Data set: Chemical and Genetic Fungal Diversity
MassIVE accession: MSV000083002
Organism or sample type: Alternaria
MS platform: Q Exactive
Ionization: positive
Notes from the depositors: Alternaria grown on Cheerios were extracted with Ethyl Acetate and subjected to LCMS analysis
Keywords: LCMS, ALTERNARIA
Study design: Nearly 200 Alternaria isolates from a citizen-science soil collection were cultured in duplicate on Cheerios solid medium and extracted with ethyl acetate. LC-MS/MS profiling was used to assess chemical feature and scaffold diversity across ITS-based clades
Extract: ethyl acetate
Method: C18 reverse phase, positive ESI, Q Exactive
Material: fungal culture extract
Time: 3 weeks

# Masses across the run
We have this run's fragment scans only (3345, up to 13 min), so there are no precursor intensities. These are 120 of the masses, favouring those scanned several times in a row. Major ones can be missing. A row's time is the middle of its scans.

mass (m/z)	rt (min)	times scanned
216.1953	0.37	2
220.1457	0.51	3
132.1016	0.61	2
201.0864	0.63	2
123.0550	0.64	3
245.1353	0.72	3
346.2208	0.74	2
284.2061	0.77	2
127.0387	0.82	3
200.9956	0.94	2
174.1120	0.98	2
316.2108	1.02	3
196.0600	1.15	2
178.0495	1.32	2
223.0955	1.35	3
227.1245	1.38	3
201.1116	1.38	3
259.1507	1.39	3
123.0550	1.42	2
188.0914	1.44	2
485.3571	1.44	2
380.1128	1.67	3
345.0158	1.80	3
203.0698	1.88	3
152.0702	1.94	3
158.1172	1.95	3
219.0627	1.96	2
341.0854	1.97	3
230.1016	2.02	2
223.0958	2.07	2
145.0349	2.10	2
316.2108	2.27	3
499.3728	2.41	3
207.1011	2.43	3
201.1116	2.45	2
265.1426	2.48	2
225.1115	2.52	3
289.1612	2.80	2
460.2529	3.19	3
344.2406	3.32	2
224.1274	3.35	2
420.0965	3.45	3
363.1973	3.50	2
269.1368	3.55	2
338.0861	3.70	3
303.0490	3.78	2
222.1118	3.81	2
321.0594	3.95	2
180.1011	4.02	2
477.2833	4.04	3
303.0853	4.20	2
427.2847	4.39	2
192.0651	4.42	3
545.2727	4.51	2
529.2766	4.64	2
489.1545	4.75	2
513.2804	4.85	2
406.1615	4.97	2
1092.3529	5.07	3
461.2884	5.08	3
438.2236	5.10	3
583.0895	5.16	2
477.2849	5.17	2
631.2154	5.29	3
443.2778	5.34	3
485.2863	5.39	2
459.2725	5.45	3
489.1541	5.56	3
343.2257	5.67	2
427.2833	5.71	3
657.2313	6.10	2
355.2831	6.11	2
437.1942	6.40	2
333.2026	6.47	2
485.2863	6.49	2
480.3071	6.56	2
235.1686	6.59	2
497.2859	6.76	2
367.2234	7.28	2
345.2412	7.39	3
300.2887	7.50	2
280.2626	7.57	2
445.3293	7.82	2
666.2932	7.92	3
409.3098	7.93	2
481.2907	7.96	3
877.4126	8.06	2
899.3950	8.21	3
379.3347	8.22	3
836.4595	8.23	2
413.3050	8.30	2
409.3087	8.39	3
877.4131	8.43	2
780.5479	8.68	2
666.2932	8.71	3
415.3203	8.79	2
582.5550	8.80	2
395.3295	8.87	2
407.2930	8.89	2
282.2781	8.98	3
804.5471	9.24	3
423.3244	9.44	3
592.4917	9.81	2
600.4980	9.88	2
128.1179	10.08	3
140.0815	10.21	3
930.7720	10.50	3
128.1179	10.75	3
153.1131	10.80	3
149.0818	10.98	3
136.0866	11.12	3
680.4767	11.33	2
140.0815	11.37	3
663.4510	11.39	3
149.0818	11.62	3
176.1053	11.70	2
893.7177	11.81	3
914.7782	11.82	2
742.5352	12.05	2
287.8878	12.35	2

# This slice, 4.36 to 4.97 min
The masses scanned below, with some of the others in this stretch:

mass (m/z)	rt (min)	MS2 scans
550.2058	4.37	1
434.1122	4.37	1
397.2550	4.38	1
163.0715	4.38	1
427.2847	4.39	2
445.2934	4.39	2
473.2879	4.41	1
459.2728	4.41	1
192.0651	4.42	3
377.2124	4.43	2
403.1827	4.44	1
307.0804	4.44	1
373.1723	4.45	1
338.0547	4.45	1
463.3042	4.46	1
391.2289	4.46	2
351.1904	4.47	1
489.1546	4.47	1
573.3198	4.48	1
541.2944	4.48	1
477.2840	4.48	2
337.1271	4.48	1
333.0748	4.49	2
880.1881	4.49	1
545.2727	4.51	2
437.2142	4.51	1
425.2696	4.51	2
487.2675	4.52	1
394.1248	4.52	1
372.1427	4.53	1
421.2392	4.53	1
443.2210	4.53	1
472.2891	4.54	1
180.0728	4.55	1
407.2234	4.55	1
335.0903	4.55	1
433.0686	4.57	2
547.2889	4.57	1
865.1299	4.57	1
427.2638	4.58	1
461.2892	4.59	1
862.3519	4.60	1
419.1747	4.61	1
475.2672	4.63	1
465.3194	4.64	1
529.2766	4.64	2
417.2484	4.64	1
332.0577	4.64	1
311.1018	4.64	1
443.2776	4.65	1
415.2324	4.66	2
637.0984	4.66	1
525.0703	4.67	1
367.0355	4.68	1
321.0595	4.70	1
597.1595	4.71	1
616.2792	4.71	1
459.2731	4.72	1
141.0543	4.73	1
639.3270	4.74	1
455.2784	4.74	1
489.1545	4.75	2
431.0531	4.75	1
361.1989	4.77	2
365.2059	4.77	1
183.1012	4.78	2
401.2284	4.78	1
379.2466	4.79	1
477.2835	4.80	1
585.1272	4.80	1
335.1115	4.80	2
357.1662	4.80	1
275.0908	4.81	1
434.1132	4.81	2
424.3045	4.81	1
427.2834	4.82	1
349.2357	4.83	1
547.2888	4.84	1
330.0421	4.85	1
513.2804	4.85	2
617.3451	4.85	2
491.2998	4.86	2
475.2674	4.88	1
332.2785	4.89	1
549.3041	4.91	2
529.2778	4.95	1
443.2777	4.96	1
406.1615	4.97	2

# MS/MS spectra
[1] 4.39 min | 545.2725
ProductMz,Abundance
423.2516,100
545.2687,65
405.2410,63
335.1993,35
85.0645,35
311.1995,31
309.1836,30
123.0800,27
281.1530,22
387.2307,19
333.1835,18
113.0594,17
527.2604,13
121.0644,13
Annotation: Fragments with one fitting formula: 123.0800 C8H11O+, 121.0644 C8H9O+, 113.0594 C6H9O2+, 85.0645 C5H9O+. Tentative formulas, best first: C22H45N2O11S+ 0.09. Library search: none.

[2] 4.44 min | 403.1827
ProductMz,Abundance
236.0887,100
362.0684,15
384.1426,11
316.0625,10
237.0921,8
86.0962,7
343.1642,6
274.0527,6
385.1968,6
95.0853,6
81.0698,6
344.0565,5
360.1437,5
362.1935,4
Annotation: Fragments with one fitting formula: 95.0853 C7H11+, 86.0962 C5H12N+, 81.0698 C6H9+. No formula scored well. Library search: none.

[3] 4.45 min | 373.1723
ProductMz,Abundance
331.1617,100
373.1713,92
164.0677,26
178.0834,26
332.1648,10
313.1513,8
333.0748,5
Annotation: Best ion formula, uncertain: C18H26N2NaO5+. Estimated probability 0.58.
Structure candidates for C18H26N2O5 [M+Na]+, most likely first: COC(=O)C(Cc1ccc(O)cc1)NC(=O)C(CC(C)C)NC(C)=O 0.06; COc1ccc(N(CCC(=O)NCC2CCCO2)C(C)=O)c(OC)c1 0.05; COc1ccc(N(CCNC(=O)C2CCOCC2)C(C)=O)c(OC)c1 0.04; none of these 0.85
Annotated peaks: 164.0677 = C7H11NNaO2+; 178.0834 = C8H13NNaO2+ (C10H13NO3 lost); 313.1513 = C16H22N2NaO3+ (C2H4O2 lost); 331.1617 = C16H24N2NaO4+ (C2H2O lost); 373.1713 = C18H26N2NaO5+ precursor

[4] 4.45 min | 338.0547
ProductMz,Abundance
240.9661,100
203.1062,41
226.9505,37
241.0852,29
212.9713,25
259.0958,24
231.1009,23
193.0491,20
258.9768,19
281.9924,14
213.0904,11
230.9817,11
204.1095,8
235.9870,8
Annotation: Reads as inorganic or metal-containing ion. A better scan would help confirm this. Estimated probability 0.78.

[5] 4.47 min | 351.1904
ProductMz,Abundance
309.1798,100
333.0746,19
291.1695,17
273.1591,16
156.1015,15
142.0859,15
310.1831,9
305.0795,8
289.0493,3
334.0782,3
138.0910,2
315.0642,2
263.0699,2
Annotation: Neutral losses: C2H2O to 309.1798, C2H4O2 to 291.1695. Fragments with one fitting formula: 156.1015 C8H14NO2+, 142.0859 C7H12NO2+. Tentative formulas, best first: C18H27N2O5+ 0.42. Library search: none.

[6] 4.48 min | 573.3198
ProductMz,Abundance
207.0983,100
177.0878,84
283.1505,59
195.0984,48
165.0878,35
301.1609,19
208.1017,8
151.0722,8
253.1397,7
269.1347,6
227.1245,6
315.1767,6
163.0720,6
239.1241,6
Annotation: Best ion formula, uncertain: C36H45O6+. This ion alone may not settle the call. Much of the strong signal is not assigned to this ion.

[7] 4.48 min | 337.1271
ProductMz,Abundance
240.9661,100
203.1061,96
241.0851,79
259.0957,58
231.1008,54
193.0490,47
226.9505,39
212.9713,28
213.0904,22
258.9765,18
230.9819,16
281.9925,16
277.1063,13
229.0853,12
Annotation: Ion C17H21O7+, likely [M+H]+ of C17H20O7; structure open. Estimated probability 0.96.
Annotated peaks: 193.0490 = C10H9O4+ (C7H12O3 lost); 203.1061 = C13H15O2+ (C4H6O5 lost); 213.0904 = C14H13O2+ (C3H8O5 lost); 229.0853 = C14H13O3+ (C3H8O4 lost); 231.1008 = C14H15O3+ (C3H6O4 lost); 241.0851 = C15H13O3+; 259.0957 = C15H15O4+ (C2H6O3 lost); 277.1063 = C15H17O5+ (C2H4O2 lost)

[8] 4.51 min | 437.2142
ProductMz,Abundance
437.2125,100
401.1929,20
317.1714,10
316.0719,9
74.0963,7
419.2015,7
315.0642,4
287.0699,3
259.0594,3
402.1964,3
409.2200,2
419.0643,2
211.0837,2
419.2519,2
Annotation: [M+Na]+ of C22H30N4O4; probably Tentoxin, CC(C)CC1NC(=O)C(C)N(C)C(=O)CNC(=O)C(=Cc2ccccc2)N(C)C1=O or a near isomer. This ion alone may not settle the call. Estimated probability 0.76.
Annotated peaks: 74.0963 = C4H12N+; 211.0837 = C11H12N2NaO+; 317.1714 = C17H26NaO4+ (C5H4N4 lost); 409.2200 = C21H30N4NaO3+ (CO lost); 437.2125 = C22H30N4NaO4+ precursor

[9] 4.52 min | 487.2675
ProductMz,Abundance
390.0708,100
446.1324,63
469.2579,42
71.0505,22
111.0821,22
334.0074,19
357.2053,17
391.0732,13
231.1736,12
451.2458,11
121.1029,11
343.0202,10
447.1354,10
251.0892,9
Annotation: Ion formula C28H39O7+; adduct and structure open. A better scan would help confirm this. Much of the strong signal is not assigned to this ion.

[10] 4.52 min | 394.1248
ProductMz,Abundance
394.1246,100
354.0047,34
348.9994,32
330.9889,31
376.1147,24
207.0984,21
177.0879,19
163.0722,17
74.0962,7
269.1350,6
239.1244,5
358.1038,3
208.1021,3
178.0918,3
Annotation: Ion formula C20H21NNaO6+; adduct and structure open. This ion alone may not settle the call.

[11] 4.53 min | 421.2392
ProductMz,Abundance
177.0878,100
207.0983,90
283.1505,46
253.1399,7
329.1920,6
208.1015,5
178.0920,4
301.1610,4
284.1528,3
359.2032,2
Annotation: Likely COCOCN(COC)c1nc(N(COC)COC)nc(N(COC)COC)n1 (C16H32N6O7, [M+H]+). Estimated probability 0.76.
Structure candidates for C16H32N6O7 [M+H]+, most likely first: COCOCN(COC)c1nc(N(COC)COC)nc(N(COC)COC)n1 0.76; none of these 0.24
Annotated peaks: 177.0878 = C7H9N6+; 207.0983 = C8H11N6O+; 329.1920 = C13H25N6O4+ (C3H8O3 lost)

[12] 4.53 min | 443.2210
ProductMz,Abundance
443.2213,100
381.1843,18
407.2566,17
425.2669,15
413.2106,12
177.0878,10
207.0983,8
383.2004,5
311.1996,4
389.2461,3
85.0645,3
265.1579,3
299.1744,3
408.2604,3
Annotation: Elutes with scan 11, and together they fit one molecule, C16H32N6O7, as [M+H]+ there and [M+Na]+ here. Tentatively COCOCN(COC)c1nc(N(COC)COC)nc(N(COC)COC)n1 or a related isomer (C16H32N6O7, [M+Na]+). Estimated probability 0.51.
Structure candidates for C16H32N6O7 [M+Na]+, most likely first: COCOCN(COC)c1nc(N(COC)COC)nc(N(COC)COC)n1 0.20; COCN(COC)c1nc(N(COC)COC)nc(N(COC)COCCO)n1 (in silico) 0.04; none of these 0.76
Annotated peaks: 85.0645 = C5H9O+; 381.1843 = C14H26N6NaO5+ (C2H6O2 lost); 383.2004 = C14H28N6NaO5+ (C2H4O2 lost); 413.2106 = C15H30N6NaO6+ (CH2O lost); 443.2213 = C16H32N6NaO7+ precursor

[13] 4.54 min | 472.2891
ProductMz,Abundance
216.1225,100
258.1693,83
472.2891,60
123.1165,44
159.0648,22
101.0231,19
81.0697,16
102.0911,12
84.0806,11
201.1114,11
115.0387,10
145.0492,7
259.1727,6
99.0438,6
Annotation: Best ion formula, uncertain: C24H42NO8+. A better scan would help confirm this. Estimated probability 0.78.
Annotated peaks: 81.0697 = C6H9+; 84.0806 = C5H10N+; 99.0438 = C5H7O2+; 101.0231 = C4H5O3+; 102.0911 = C5H12NO+; 115.0387 = C5H7O3+; 123.1165 = C9H15+; 145.0492 = C6H9O4+; 159.0648 = C7H11O4+; 201.1114 = C10H17O4+; 216.1225 = C10H18NO4+; 258.1693 = C13H24NO4+; 472.2891 = C24H42NO8+ precursor

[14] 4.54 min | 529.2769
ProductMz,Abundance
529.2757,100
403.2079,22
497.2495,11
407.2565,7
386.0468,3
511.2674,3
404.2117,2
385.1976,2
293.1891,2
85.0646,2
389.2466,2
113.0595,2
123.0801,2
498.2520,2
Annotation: Neutral losses: H2O to 511.2674. Fragments with one fitting formula: 123.0801 C8H11O+, 113.0595 C6H9O2+, 85.0646 C5H9O+. Tentative formulas, best first: C28H42NaO8+ 0.08. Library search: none.

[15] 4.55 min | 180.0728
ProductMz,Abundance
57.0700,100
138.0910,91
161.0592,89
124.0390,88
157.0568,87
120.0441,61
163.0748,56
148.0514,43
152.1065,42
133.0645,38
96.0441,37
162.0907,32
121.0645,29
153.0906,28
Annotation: Fragments with one fitting formula: 96.0441 C5H6NO+, 57.0700 C4H9+. No formula scored well. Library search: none.

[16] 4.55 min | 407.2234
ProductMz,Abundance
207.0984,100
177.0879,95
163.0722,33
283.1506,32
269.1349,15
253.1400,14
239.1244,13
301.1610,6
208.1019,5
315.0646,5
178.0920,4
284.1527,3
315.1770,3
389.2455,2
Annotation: Ion C15H31N6O7+, likely [M+H]+ of C15H30N6O7; structure open. Estimated probability 0.75.
Structure candidates for C15H30N6O7 [M+H]+, most likely first: COCOCN(COC)c1nc(N(CO)COC)nc(N(COC)COC)n1 0.49; none of these 0.51
Annotated peaks: 163.0722 = C6H7N6+; 177.0879 = C7H9N6+; 207.0984 = C8H11N6O+; 301.1610 = C11H21N6O4+ (C4H10O3 lost)

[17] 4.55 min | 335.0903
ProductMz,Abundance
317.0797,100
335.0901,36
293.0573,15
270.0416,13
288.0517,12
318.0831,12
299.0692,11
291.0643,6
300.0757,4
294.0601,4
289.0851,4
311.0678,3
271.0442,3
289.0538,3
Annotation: Ion C20H15O5+, likely [M+H]+ of C20H14O5; structure open. Estimated probability 0.87.
Structure candidates for C20H14O5 [M+H]+, most likely first: O=C1C=Cc2c3c4c(c(O)ccc4c4ccc(O)c1c24)C(O)CC3O (in silico) 0.09; O=C1CC2C(=C3c4c2ccc(O)c4C(=O)CC3O)c2cccc(O)c21 (in silico) 0.04; none of these 0.87
Annotated peaks: 291.0643 = C18H11O4+ (C2H4O lost); 299.0692 = C20H11O3+ (2 H2O lost); 317.0797 = C20H13O4+ (H2O lost); 335.0901 = C20H15O5+ precursor

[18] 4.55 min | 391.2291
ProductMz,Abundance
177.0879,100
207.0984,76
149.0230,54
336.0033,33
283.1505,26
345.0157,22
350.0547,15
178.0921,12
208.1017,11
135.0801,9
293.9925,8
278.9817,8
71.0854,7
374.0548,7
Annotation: Likely Hexa(methoxymethyl)melamine, COCN(COC)c1nc(N(COC)COC)nc(N(COC)COC)n1 (C15H30N6O6, [M+H]+). A better scan would help confirm this. Estimated probability 0.74.
Structure candidates for C15H30N6O6 [M+H]+, most likely first: Hexa(methoxymethyl)melamine, COCN(COC)c1nc(N(COC)COC)nc(N(COC)COC)n1 0.74; none of these 0.26
Annotated peaks: 71.0854 = C5H11+; 135.0801 = C9H11O+; 149.0230 = C8H5O3+; 177.0879 = C7H9N6+; 207.0984 = C8H11N6O+

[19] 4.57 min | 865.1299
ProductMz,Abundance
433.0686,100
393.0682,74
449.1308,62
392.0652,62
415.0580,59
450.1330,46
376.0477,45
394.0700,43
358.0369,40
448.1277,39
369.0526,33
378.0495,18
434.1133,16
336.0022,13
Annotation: Best ion formula, uncertain: C38H33N4O16S2+. A better scan would help confirm this. Estimated probability 0.82.

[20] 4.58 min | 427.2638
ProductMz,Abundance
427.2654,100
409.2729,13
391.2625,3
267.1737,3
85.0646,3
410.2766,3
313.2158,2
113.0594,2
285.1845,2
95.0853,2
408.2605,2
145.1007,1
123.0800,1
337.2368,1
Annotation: Fragments with one fitting formula: 145.1007 C11H13+, 123.0800 C8H11O+, 113.0594 C6H9O2+, 95.0853 C7H11+, 85.0646 C5H9O+. No formula scored well. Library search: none.

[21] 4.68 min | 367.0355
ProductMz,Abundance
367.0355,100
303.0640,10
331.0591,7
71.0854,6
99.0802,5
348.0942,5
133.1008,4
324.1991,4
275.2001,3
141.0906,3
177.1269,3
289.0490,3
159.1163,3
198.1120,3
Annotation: Neutral losses: HCl to 331.0591. Fragments with one fitting formula: 159.1163 C12H15+, 141.0906 C8H13O2+, 133.1008 C10H13+, 99.0802 C6H11O+, 71.0854 C5H11+. Tentative formulas, best first: C12H16ClN2O7S+ 0.11. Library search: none.

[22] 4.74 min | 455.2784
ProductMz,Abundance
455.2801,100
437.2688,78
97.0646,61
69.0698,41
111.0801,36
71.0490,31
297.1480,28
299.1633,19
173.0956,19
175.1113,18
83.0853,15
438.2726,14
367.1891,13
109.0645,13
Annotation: Ion formula C28H39O5+; adduct and structure open. Estimated probability 0.99.
Annotated peaks: 69.0698 = C5H9+; 71.0490 = C4H7O+; 83.0853 = C6H11+; 97.0646 = C6H9O+; 109.0645 = C7H9O+; 111.0801 = C7H11O+; 173.0956 = C12H13O+; 175.1113 = C12H15O+; 297.1480 = C19H21O3+ (C9H18O2 lost); 299.1633 = C19H23O3+ (C9H16O2 lost); 367.1891 = C23H27O4+ (C5H12O lost); 437.2688 = C28H37O4+ (H2O lost); 455.2801 = C28H39O5+ precursor

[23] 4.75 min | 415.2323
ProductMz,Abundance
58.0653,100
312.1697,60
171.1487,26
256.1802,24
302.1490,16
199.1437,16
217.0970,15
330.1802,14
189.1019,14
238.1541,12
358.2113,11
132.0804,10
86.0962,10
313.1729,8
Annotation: [M+H]+ of C22H30N4O4. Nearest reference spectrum Tentoxin, CC(C)CC1NC(=O)C(C)N(C)C(=O)CNC(=O)C(=Cc2ccccc2)N(C)C1=O; the fit is partial, so an isomer is as likely. Compound class: Organic acids and derivatives > Carboxylic acids and derivatives.
Annotated peaks: 58.0653 = C3H8N+; 86.0962 = C5H12N+; 132.0804 = C9H10N+; 171.1487 = C9H19N2O+; 189.1019 = C11H13N2O+; 199.1437 = C10H19N2O2+; 217.0970 = C12H13N2O2+ (C10H18N2O2 lost); 238.1541 = C12H20N3O2+ (C10H11NO2 lost); 256.1802 = C16H22N3+ (C6H9NO4 lost); 302.1490 = C16H20N3O3+ (C6H11NO lost); 312.1697 = C18H22N3O2+ (C4H9NO2 lost); 330.1802 = C18H24N3O3+ (C4H7NO lost); 358.2113 = C20H28N3O3+ (C2H3NO lost)

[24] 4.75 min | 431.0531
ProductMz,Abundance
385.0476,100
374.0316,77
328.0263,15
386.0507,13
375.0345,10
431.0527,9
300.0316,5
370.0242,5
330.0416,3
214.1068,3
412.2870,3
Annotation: Ion C19H15N2O8S+, likely [M+H]+ of C19H14N2O8S; structure open. Estimated probability 0.77.
Annotated peaks: 300.0316 = C15H10NO4S+ (C4H5NO4 lost); 328.0263 = C16H10NO5S+ (C3H5NO3 lost); 374.0316 = C17H12NO7S+ (C2H3NO lost); 385.0476 = C18H13N2O6S+ (CH2O2 lost); 431.0527 = C19H15N2O8S+ precursor

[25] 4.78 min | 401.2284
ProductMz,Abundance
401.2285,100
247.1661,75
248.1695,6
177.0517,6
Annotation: Ion C22H34NaO5+, likely [M+Na]+ of C22H34O5; structure open. Estimated probability 1.00. Class: Prenol lipids.
Structure candidates for C22H34O5 [M+Na]+, most likely first: Tricycloalternarene 7b, COC1CCC2=C(CC3C(C(C)CCC(O)C(C)(C)O)=CCC3(C)O2)C1=O 0.09; Tricycloalternarene 7a, COC1CCC(=O)C2=C1OC1(C)CC=C(C(C)CCC(O)C(C)(C)O)C1C2 0.07; none of these 0.84
Annotated peaks: 177.0517 = C8H10NaO3+; 247.1661 = C14H24NaO2+ (C8H10O3 lost); 401.2285 = C22H34NaO5+ precursor

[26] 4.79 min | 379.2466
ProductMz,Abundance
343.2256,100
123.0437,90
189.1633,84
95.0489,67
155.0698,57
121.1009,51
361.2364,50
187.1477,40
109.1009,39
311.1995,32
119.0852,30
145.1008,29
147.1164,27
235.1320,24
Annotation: Comes out with scan 25, and the two masses fit one molecule, C22H34O5, as [M+Na]+ there and [M+H]+ here. That would make the ion C22H35O5+.
Annotated peaks: 95.0489 = C6H7O+; 109.1009 = C8H13+; 119.0852 = C9H11+; 121.1009 = C9H13+; 123.0437 = C7H7O2+; 145.1008 = C11H13+; 147.1164 = C11H15+; 155.0698 = C8H11O3+; 187.1477 = C14H19+ (C8H16O5 lost); 189.1633 = C14H21+ (C8H14O5 lost); 235.1320 = C14H19O3+ (C8H16O2 lost); 311.1995 = C21H27O2+; 343.2256 = C22H31O3+ (2 H2O lost); 361.2364 = C22H33O4+ (H2O lost)

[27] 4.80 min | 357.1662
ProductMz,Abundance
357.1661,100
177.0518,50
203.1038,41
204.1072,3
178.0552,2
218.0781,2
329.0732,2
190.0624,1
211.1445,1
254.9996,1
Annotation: Ion C19H26NaO5+, likely [M+Na]+ of C19H26O5; structure open. Estimated probability 0.92.
Annotated peaks: 177.0518 = C8H10NaO3+ (C11H16O2 lost); 203.1038 = C11H16NaO2+ (C8H10O3 lost); 357.1661 = C19H26NaO5+ precursor

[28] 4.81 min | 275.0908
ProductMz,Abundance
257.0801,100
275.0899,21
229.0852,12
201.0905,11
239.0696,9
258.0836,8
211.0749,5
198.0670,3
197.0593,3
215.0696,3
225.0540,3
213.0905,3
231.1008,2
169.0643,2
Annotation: Ion C15H15O5+, likely [M+H]+ of C15H14O5; structure open. Estimated probability 0.97. Class: Benzopyrans.
Structure candidates, most likely first: Altenuene, COc1cc(O)c2c(c1)C1=CC(O)C(O)CC1(C)OC2=O as [M+H-H2O]+ 0.06; (R)Semivioxanthin, COc1cc(O)c2c(O)c3c(cc2c1)CC(C)OC3=O as [M+H]+ 0.05; COc1cc(O)c2c(c1)C1=CC(=O)CCC1(C)OC2=O as [M+H]+ (in silico) 0.03; none of these 0.86
Annotated peaks: 201.0905 = C13H13O2+ (C2H2O3 lost); 211.0749 = C14H11O2+ (CH2O2 + H2O lost); 229.0852 = C14H13O3+ (CH2O2 lost); 239.0696 = C15H11O3+ (2 H2O lost); 257.0801 = C15H13O4+ (H2O lost); 275.0899 = C15H15O5+ precursor

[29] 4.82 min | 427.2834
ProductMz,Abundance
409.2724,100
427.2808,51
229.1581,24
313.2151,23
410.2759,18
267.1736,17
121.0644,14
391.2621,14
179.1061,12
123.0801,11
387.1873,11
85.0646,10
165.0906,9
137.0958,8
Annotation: Ion formula C27H39O4+; adduct and structure open. Estimated probability 1.00.
Annotated peaks: 85.0646 = C5H9O+; 121.0644 = C8H9O+; 123.0801 = C8H11O+; 137.0958 = C9H13O+; 165.0906 = C10H13O2+; 179.1061 = C11H15O2+; 229.1581 = C16H21O+ (C11H18O3 lost); 267.1736 = C19H23O+ (C8H16O3 lost); 313.2151 = C21H29O2+ (C6H10O2 lost); 391.2621 = C27H35O2+ (2 H2O lost); 409.2724 = C27H37O3+ (H2O lost); 427.2808 = C27H39O4+ precursor

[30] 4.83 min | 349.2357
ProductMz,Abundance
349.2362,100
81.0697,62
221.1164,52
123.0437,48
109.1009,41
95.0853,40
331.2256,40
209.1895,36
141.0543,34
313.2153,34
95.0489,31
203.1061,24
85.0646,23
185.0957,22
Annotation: Ion C21H33O4+, likely [M+H]+ of C21H32O4; structure open. Estimated probability 0.81. Class: Prenol lipids.
Annotated peaks: 81.0697 = C6H9+; 85.0646 = C5H9O+; 95.0489 = C6H7O+; 95.0853 = C7H11+; 109.1009 = C8H13+; 123.0437 = C7H7O2+; 141.0543 = C7H9O3+; 185.0957 = C13H13O+; 203.1061 = C13H15O2+ (C8H18O2 lost); 209.1895 = C14H25O+ (C7H8O3 lost); 221.1164 = C13H17O3+ (C8H16O lost); 313.2153 = C21H29O2+ (2 H2O lost); 331.2256 = C21H31O3+ (H2O lost); 349.2362 = C21H33O4+ precursor

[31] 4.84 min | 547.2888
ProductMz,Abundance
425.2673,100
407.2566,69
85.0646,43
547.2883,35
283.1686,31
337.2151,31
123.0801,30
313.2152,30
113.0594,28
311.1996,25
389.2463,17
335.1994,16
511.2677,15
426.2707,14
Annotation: Best ion formula, uncertain: C30H43O9+. Estimated probability 0.59.
Annotated peaks: 85.0646 = C5H9O+; 113.0594 = C6H9O2+; 123.0801 = C8H11O+; 283.1686 = C19H23O2+; 311.1996 = C21H27O2+; 313.2152 = C21H29O2+; 335.1994 = C23H27O2+; 337.2151 = C23H29O2+; 389.2463 = C27H33O2+; 407.2566 = C27H35O3+ (C3H8O6 lost); 425.2673 = C27H37O4+ (C3H6O5 lost); 511.2677 = C30H39O7+ (2 H2O lost); 547.2883 = C30H43O9+ precursor

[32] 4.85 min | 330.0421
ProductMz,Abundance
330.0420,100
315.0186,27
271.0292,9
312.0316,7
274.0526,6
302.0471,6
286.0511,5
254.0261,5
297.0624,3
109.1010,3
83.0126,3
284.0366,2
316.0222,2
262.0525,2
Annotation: Ion C16H12NO5S+, likely [M+H]+ of C16H11NO5S; structure open. Estimated probability 0.95.
Annotated peaks: 83.0126 = C4H3O2+; 254.0261 = C14H8NO2S+ (C2H4O3 lost); 271.0292 = C14H9NO3S+•; 274.0526 = C14H12NO3S+ (C2O2 lost); 284.0366 = C15H10NO3S+ (CH2O2 lost); 297.0624 = C16H11NO5+•; 302.0471 = C15H12NO4S+ (CO lost); 312.0316 = C16H10NO4S+ (H2O lost); 315.0186 = C15H9NO5S+•; 330.0420 = C16H12NO5S+ precursor

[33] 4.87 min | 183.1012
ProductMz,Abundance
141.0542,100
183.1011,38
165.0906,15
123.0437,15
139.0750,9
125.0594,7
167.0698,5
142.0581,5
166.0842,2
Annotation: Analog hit: 2-Methyl-5-(prop-1-en-2-yl)cyclohex-3-enone | C=C(C)C1C=CC(C)C(=O)C1 | [M+H]+ | delta +31.9898 | +O2. Formula C10H14O3, [M+H]+. Reads as two more oxygens. Treat the relationship as a lead only.
Annotated peaks: 123.0437 = C7H7O2+ (C3H8O lost); 125.0594 = C7H9O2+ (C3H6O lost); 139.0750 = C8H11O2+ (C2H4O lost); 141.0542 = C7H9O3+ (C3H6 lost); 165.0906 = C10H13O2+ (H2O lost); 183.1011 = C10H15O3+ precursor

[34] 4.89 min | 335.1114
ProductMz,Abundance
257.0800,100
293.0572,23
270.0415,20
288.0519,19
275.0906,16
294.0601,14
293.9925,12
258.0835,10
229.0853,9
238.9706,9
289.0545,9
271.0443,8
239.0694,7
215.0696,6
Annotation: Ion C17H19O7+, likely [M+H]+ of C17H18O7; structure open. Estimated probability 0.93.
Annotated peaks: 215.0696 = C13H11O3+ (C4H8O4 lost); 229.0853 = C14H13O3+ (C3H6O4 lost); 239.0694 = C15H11O3+; 257.0800 = C15H13O4+ (C2H6O3 lost); 275.0906 = C15H15O5+ (C2H4O2 lost)

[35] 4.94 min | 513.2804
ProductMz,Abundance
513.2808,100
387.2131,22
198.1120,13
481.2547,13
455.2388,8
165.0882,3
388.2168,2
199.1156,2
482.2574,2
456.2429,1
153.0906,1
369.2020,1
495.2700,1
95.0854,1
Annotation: Ion C28H42NaO7+, likely [M+Na]+ of C28H42O7; structure open. Estimated probability 0.95.
Annotated peaks: 95.0854 = C7H11+; 153.0906 = C9H13O2+; 165.0882 = C8H14NaO2+; 369.2020 = C21H30NaO4+ (C7H12O3 lost); 387.2131 = C21H32NaO5+ (C7H10O2 lost); 455.2388 = C25H36NaO6+ (C3H6O lost); 481.2547 = C27H38NaO6+ (CH4O lost); 495.2700 = C28H40NaO6+ (H2O lost); 513.2808 = C28H42NaO7+ precursor

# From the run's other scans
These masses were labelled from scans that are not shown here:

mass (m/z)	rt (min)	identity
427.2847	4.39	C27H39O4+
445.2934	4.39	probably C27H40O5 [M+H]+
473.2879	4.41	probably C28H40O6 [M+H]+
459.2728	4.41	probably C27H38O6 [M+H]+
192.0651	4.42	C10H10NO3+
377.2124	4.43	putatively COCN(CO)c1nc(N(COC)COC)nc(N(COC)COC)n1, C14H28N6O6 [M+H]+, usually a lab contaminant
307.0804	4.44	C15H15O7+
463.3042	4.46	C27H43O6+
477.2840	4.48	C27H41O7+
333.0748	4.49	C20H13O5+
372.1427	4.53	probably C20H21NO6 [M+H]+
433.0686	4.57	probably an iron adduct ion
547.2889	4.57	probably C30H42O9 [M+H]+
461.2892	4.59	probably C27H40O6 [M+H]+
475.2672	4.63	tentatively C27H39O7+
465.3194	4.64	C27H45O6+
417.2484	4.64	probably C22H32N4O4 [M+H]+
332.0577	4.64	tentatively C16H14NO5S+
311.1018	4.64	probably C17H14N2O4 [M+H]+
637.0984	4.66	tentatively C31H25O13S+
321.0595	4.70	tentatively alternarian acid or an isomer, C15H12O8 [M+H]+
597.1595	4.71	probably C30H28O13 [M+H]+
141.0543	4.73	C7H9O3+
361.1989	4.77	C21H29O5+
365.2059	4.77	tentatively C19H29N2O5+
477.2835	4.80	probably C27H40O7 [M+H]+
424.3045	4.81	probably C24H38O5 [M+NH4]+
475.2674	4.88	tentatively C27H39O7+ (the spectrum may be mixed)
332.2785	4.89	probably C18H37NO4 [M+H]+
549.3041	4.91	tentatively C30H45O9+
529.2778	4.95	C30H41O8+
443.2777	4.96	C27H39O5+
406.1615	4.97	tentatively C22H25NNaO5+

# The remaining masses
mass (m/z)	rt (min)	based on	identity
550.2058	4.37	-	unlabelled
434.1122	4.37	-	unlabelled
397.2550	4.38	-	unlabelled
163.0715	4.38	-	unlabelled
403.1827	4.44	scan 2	unlabelled
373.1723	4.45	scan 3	tentatively C18H26N2NaO5+
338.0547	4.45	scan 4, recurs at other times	probably an inorganic or metal-containing ion (perhaps background, or a peak's tail)
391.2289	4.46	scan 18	likely Hexa(methoxymethyl)melamine, C15H30N6O6 [M+H]+, usually a lab contaminant
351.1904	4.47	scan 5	unlabelled
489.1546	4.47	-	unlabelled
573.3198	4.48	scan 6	tentatively C36H45O6+ (the spectrum may be mixed)
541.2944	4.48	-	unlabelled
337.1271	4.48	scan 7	probably C17H20O7 [M+H]+
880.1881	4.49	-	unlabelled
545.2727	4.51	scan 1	unlabelled
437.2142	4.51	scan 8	likely Tentoxin or an isomer, C22H30N4O4 [M+Na]+
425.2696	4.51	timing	probably [M+H-2H2O]+ of the molecule that gives 461.2892 (C27H40O6)
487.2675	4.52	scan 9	probably C28H39O7+ (the spectrum may be mixed)
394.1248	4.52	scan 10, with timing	probably [M+Na]+ of the molecule that gives 372.1427 (C20H21NO6)
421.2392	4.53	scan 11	likely COCOCN(COC)c1nc(N(COC)COC)nc(N(COC)COC)n1, C16H32N6O7 [M+H]+, usually a lab contaminant
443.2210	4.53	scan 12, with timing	probably [M+Na]+ of the molecule that gives 421.2392 (likely COCOCN(COC)c1nc(N(COC)COC)nc(N(COC)COC)n1), usually a lab contaminant
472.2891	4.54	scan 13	tentatively C24H42NO8+
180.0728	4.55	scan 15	unlabelled
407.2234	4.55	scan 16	probably C15H30N6O7 [M+H]+
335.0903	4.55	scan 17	probably C20H14O5 [M+H]+
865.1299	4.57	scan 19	tentatively C38H33N4O16S2+
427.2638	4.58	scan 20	unlabelled
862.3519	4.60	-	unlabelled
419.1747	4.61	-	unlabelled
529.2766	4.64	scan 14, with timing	probably [M+H-H2O]+ of the molecule that gives 547.2889 (C30H42O9)
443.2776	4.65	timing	probably [M+H-H2O]+ of the molecule that gives 461.2892 (C27H40O6)
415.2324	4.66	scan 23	tentatively Tentoxin or an isomer, C22H30N4O4 [M+H]+
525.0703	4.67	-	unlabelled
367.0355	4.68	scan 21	unlabelled
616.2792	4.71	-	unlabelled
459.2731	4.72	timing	probably [M+H-H2O]+ of the molecule that gives 477.2835 (C27H40O7)
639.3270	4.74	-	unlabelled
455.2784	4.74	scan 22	C28H39O5+
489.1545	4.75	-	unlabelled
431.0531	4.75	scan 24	probably C19H14N2O8S [M+H]+
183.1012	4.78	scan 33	probably C10H14O3 [M+H]+
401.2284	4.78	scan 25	probably C22H34O5 [M+Na]+
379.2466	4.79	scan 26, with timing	probably [M+H]+ of the molecule that gives 401.2284 (C22H34O5)
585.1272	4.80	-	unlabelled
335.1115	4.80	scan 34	probably C17H18O7 [M+H]+
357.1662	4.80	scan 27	probably C19H26O5 [M+Na]+
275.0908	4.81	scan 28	probably C15H14O5 [M+H]+
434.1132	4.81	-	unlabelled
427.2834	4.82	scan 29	C27H39O4+
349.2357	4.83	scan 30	probably C21H32O4 [M+H]+
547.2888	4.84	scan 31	tentatively C30H43O9+
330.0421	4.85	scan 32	probably C16H11NO5S [M+H]+
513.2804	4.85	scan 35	probably C28H42O7 [M+Na]+
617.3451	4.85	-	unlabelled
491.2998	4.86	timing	probably [M+H]+ of the molecule that gives 513.2804 (C28H42O7)

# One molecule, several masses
- At 4.53 min, 2 masses probably come from one molecule, C20H21NO6: 372.1427 [M+H]+ and 394.1248 [M+Na]+.
- At 4.53 min, 2 masses probably come from one molecule, likely COCOCN(COC)c1nc(N(COC)COC)nc(N(COC)COC)n1 (C16H32N6O7), usually a lab contaminant: 421.2392 [M+H]+ and 443.2210 [M+Na]+.
- At 4.57 min, 2 masses probably come from one molecule, C30H42O9: 547.2889 [M+H]+ and 529.2766 [M+H-H2O]+.
- At 4.59 min, 3 masses probably come from one molecule, C27H40O6: 461.2892 [M+H]+, 443.2776 [M+H-H2O]+ and 425.2696 [M+H-2H2O]+.
- At 4.78 min, 2 masses probably come from one molecule, C22H34O5: 401.2284 [M+Na]+ and 379.2466 [M+H]+.
- At 4.80 min, 2 masses probably come from one molecule, C27H40O7: 477.2835 [M+H]+ and 459.2731 [M+H-H2O]+.
- At 4.85 min, 2 masses probably come from one molecule, C28H42O7: 513.2804 [M+Na]+ and 491.2998 [M+H]+.